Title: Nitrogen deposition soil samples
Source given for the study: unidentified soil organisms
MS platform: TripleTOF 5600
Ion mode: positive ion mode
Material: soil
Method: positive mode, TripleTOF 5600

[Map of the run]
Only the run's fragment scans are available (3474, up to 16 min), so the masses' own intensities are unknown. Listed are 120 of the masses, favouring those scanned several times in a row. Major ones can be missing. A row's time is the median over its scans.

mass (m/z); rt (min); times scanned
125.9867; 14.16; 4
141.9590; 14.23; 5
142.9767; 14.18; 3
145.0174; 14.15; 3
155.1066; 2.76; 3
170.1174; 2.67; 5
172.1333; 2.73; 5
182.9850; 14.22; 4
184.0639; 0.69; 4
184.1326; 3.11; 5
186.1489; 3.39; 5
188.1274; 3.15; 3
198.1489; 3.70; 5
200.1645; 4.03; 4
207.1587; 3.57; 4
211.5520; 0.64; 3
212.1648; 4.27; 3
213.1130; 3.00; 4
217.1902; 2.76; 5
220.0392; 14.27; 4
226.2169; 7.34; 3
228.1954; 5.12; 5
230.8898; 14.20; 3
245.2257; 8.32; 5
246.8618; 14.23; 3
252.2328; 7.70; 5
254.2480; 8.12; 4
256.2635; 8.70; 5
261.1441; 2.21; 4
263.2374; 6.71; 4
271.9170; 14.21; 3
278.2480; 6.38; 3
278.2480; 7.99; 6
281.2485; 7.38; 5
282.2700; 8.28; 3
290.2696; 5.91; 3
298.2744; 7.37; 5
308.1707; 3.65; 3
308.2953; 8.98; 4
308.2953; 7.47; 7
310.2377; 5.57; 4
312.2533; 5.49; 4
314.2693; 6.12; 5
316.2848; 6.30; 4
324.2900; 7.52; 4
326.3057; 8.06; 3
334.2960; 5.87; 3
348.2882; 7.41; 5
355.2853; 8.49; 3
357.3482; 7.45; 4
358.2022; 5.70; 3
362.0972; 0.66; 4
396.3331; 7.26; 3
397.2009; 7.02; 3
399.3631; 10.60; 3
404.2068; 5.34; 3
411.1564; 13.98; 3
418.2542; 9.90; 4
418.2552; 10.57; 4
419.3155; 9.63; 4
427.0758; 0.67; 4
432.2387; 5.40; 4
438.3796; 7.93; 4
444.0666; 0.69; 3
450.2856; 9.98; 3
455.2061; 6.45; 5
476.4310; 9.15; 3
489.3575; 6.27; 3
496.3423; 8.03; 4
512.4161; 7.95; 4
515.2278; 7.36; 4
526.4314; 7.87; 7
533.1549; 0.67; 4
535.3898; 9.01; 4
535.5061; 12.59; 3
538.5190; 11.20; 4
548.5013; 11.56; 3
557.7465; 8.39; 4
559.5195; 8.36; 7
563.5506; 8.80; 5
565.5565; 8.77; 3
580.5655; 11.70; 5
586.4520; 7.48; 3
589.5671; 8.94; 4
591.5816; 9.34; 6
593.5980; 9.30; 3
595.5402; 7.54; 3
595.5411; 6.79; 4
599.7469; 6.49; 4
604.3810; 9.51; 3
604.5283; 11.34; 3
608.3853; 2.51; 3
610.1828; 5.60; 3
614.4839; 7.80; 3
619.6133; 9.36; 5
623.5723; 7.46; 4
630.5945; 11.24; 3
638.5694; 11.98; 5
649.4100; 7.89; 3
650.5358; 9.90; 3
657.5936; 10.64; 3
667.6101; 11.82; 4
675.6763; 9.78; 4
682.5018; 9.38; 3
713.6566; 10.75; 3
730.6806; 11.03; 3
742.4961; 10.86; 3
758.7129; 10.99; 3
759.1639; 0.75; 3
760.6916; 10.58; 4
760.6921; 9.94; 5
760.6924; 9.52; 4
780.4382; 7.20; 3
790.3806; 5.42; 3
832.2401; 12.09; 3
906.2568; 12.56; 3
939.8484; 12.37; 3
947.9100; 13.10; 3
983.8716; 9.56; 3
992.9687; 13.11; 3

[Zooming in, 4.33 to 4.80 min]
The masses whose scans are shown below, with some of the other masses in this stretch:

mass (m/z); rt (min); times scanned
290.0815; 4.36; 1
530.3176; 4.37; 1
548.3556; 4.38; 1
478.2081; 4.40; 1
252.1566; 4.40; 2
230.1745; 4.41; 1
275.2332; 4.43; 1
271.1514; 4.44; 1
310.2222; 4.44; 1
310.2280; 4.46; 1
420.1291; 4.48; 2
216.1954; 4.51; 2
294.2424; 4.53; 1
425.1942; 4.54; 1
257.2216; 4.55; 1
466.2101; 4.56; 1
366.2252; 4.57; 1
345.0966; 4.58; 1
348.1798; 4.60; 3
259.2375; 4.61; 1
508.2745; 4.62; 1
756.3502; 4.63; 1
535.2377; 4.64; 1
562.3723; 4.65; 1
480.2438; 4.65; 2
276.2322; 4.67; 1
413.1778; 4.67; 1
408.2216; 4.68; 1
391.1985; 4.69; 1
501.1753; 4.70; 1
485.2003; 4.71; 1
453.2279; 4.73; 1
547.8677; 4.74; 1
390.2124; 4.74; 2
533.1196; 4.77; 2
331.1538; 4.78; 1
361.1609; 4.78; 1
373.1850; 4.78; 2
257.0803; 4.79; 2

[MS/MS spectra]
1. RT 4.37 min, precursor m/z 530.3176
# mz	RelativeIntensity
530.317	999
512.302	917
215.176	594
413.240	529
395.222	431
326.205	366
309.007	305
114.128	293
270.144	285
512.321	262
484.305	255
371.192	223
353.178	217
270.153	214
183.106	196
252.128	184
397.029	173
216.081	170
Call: By mass alone: 114.128 C7H16N+.

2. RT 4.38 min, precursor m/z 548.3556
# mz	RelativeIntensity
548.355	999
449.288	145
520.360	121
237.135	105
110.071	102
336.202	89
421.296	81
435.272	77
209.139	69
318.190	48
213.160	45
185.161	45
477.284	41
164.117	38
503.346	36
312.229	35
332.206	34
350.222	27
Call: Losses from the precursor: CO to 520.360. Assigned product ions: 520.360 C26H46N7O4+, 449.288 C22H37N6O4+. Likely formula C27H45N7O5 ([M+H]+, ion C27H46N7O5+). (p = 0.76)

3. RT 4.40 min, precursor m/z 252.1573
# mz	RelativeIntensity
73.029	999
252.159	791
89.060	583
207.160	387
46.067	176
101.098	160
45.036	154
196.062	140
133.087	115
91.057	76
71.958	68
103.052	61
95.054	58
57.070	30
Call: Likely formula C12H23NO3 ([M+Na]+, ion C12H23NNaO3+). Another ion of the same compound would help confirm this. (p = 0.93)

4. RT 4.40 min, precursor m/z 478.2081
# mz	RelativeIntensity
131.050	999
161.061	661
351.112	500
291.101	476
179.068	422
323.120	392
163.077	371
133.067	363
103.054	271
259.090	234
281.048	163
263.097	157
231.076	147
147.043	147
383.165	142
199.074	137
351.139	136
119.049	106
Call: Ion formula probably C24H32NO9+. Another ion of the same compound would help confirm this. (p = 0.83)

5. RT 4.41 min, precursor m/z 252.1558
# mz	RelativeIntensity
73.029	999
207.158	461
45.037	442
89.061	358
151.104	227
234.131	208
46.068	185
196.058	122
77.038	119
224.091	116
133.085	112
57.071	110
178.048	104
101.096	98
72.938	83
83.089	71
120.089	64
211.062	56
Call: By mass alone: 73.029 C3H5O2+, 57.071 C4H9+.

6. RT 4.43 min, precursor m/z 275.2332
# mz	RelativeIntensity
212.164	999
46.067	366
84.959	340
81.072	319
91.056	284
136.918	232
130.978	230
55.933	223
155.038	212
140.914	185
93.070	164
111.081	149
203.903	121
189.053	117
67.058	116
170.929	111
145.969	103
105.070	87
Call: No confident match or formula.

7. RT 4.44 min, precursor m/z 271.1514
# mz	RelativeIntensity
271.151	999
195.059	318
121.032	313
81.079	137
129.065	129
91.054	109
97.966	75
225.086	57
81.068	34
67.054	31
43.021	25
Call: By mass alone: 91.054 C7H7+, 67.054 C5H7+.

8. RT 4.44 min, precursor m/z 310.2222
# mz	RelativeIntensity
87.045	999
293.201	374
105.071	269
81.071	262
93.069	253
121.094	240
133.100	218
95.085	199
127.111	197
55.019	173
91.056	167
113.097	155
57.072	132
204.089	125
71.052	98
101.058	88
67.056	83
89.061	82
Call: By mass alone: 113.097 C7H13O+, 105.071 C8H9+, 95.085 C7H11+, 87.045 C4H7O2+, 55.019 C3H3O+.

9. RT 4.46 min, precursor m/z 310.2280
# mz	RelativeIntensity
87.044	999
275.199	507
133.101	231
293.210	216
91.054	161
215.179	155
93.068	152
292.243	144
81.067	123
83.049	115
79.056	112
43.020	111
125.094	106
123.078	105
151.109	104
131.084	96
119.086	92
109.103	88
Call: By mass alone: 133.101 C10H13+, 119.086 C9H11+, 87.044 C4H7O2+.

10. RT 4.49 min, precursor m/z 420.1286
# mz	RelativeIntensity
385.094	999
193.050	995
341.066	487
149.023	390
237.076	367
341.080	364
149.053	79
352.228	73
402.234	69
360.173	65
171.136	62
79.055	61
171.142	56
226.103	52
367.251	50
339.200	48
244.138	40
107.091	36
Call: Tentatively O=C(O)c1ccc(C(=O)OCCOC(=O)c2ccc(C(=O)OCCO)cc2)cc1 (C20H18O9, [M+NH4]+). (p = 0.59).
Chance of each structure for C20H18O9 [M+NH4]+: 59% O=C(O)c1ccc(C(=O)OCCOC(=O)c2ccc(C(=O)OCCO)cc2)cc1; 5% O=C(O)c1cccc(C(=O)OCCOC(=O)c2ccc(C(=O)OCCO)cc2)c1; 36% something else

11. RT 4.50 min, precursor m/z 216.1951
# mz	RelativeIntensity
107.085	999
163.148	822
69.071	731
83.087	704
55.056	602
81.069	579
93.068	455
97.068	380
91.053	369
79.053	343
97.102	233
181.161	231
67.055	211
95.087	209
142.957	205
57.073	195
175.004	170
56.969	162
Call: Composition C12H26NO2+; not identified further. (p = 1.00)

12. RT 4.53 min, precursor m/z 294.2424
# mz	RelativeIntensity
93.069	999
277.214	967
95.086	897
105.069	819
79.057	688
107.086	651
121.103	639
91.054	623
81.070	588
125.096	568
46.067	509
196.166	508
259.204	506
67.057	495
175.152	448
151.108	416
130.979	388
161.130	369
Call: Losses from the precursor: H2O + NH3 to 259.204. Fragments: 95.086 C7H11+, 93.069 C7H9+. Composition C18H32NO2+; not identified further.

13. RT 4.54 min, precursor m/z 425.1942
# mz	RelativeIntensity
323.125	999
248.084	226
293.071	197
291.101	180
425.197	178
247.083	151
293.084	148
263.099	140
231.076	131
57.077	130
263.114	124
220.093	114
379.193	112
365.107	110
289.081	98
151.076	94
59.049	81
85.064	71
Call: Ion formula probably C25H29O6+. A better scan would help confirm this.

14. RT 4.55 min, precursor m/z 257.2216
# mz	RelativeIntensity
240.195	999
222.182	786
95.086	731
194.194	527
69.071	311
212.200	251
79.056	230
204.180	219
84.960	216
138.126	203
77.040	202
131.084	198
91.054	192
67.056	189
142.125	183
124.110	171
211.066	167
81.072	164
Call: Losses from the precursor: NH3 to 240.195, CH3NO to 212.200. Ion formula probably C14H29N2O2+. Another ion of the same compound would help confirm this.

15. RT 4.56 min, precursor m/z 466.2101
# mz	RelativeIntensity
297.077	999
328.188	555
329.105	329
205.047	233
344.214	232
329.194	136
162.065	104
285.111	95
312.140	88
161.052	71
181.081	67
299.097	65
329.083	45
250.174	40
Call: Candidate ion formulas, none certain: C22H33N3O6P+, score 0.09.

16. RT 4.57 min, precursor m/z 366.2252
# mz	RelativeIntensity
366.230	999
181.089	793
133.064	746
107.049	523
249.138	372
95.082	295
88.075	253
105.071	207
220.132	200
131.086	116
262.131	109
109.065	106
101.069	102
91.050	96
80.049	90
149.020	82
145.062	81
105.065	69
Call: By mass alone: 131.086 C10H11+, 105.071 C8H9+, 105.065 C3H9N2O2+, 88.075 C4H10NO+.

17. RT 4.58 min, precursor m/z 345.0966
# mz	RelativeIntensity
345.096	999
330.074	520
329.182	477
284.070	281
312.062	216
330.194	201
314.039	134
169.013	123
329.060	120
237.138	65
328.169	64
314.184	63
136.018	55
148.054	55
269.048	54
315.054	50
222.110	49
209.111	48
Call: Composition C18H17O7+; not identified further. A better scan would help confirm this.

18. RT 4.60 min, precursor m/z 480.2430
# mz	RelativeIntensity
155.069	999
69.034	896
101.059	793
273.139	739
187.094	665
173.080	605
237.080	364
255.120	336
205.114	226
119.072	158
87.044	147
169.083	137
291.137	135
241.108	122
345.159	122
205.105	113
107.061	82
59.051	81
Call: Composition C21H38NO11+; not identified further. A better scan would help confirm this.

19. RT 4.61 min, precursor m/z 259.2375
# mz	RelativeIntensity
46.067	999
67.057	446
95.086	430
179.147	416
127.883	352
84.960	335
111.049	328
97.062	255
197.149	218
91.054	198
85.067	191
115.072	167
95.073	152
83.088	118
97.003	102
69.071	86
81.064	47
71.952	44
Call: By mass alone: 69.071 C5H9+.

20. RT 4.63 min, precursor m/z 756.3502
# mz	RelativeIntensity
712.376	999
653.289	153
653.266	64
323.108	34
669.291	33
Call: Candidate ion formulas, none certain: C43H54N3O5S2+, score 0.21.

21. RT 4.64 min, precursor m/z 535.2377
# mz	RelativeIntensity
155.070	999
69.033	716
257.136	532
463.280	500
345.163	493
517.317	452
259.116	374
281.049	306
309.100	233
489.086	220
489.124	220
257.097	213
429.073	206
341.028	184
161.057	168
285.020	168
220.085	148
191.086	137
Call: Ion formula probably C24H39O13+. Another ion of the same compound would help confirm this.

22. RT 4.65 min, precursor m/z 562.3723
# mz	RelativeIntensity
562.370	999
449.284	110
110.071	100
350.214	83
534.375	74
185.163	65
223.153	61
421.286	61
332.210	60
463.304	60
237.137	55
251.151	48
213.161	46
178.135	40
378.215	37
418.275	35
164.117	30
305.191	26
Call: Losses from the precursor: CO to 534.375. Assigned ions: 449.284 C22H37N6O4+, 110.071 C5H8N3+. Likely formula C28H47N7O5 ([M+H]+, ion C28H48N7O5+). (p = 0.77) Likely class: Carboxylic acids and derivatives.

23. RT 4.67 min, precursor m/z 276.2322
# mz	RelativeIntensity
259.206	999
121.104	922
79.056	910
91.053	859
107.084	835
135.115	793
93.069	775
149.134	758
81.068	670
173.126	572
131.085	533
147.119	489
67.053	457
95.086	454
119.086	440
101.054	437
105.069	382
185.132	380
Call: Losses from the precursor: NH3 to 259.206. Composition C18H30NO+; not identified further. A better scan would help confirm this.

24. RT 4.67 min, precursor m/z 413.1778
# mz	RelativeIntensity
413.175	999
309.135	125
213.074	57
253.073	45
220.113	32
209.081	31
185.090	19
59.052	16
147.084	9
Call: Likely formula C18H30O9 ([M+Na]+, ion C18H30NaO9+). A better scan would help confirm this. (p = 0.89).
Chance of each structure for C18H30O9 [M+Na]+: 16% CCOC(=O)CC(C)OC(=O)CC(C)OC(=O)CC(C)OC(=O)CC(C)O (in silico); 84% something else

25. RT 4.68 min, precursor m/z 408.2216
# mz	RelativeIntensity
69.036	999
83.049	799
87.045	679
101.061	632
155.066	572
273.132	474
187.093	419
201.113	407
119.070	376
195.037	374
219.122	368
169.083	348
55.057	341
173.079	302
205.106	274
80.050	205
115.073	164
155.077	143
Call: Elutes with scan 24, and together they fit one molecule, C18H30O9, as [M+Na]+ there and [M+NH4]+ here. That would make the ion C18H34NO9+.

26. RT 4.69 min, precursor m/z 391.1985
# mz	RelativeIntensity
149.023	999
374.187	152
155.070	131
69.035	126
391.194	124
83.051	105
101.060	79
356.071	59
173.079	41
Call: Appears at about the same time as scan 24, and together they fit one molecule, C18H30O9, as [M+Na]+ there and [M+H]+ here. The ion is then C18H31O9+.

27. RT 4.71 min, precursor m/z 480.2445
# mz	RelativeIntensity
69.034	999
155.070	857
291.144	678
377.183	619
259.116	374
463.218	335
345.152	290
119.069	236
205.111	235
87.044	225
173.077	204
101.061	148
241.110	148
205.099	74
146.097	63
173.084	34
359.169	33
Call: Fragments: 463.218 C21H35O11+, 345.152 C16H25O8+, 291.144 C13H23O7+, 155.070 C8H11O3+, 119.069 C5H11O3+, 69.034 C4H5O+. Composition C21H38NO11+; not identified further. (p = 0.99)

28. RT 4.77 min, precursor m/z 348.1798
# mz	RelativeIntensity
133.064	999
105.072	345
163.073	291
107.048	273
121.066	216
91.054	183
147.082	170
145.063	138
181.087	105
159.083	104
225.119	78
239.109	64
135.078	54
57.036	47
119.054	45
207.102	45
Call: Tentatively OCC(O)COc1ccc(Cc2ccc(OCC3CO3)cc2)cc1 (C19H22O5, [M+NH4]+). A better scan would help confirm this. (p = 0.55).
Chance of each structure for C19H22O5 [M+NH4]+: 55% OCC(O)COc1ccc(Cc2ccc(OCC3CO3)cc2)cc1; 45% something else

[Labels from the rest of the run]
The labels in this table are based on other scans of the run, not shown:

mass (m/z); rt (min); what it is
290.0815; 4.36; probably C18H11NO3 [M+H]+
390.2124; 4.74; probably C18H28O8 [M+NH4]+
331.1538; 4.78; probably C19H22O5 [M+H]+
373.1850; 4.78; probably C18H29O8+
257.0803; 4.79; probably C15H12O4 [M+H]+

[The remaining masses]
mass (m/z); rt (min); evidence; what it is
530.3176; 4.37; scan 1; unknown
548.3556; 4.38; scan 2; probably C27H45N7O5 [M+H]+
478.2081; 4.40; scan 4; tentatively C24H32NO9+
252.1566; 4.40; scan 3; probably C12H23NO3 [M+Na]+
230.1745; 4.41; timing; probably [M+H]+ of the molecule that gives 252.1566 (C12H23NO3)
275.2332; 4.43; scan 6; unknown
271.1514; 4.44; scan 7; unknown
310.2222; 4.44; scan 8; unknown
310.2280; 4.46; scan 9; unknown
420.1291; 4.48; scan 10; tentatively O=C(O)c1ccc(C(=O)OCCOC(=O)c2ccc(C(=O)OCCO)cc2)cc1, C20H18O9 [M+NH4]+, usually a lab contaminant
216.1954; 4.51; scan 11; C12H26NO2+
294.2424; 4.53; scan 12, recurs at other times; probably C18H32NO2+ (perhaps background, or a peak's tail)
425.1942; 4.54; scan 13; tentatively C25H29O6+
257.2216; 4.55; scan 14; tentatively C14H29N2O2+
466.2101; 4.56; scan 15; unknown
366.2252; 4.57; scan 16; unknown
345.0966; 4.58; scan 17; probably C18H17O7+
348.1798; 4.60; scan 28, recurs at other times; tentatively OCC(O)COc1ccc(Cc2ccc(OCC3CO3)cc2)cc1, C19H22O5 [M+NH4]+ (perhaps background, or a peak's tail)
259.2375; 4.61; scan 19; unknown
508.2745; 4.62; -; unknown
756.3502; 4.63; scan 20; unknown
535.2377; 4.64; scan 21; tentatively C24H39O13+
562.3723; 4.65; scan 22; probably C28H47N7O5 [M+H]+
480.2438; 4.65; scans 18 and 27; probably C21H38NO11+
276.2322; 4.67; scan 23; probably C18H30NO+
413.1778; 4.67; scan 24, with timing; probably [M+Na]+ of the molecule that gives 391.1985 (C18H30O9)
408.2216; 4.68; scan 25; C18H34NO9+
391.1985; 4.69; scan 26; probably C18H30O9 [M+H]+
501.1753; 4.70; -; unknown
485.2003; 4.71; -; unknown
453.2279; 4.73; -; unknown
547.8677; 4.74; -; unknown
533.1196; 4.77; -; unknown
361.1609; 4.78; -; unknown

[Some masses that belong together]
- At 4.40 min, 2 masses probably come from one molecule, C12H23NO3: 252.1566 [M+Na]+ and 230.1745 [M+H]+.
- At 4.69 min, 2 masses probably come from one molecule, C18H30O9: 391.1985 [M+H]+ and 413.1778 [M+Na]+.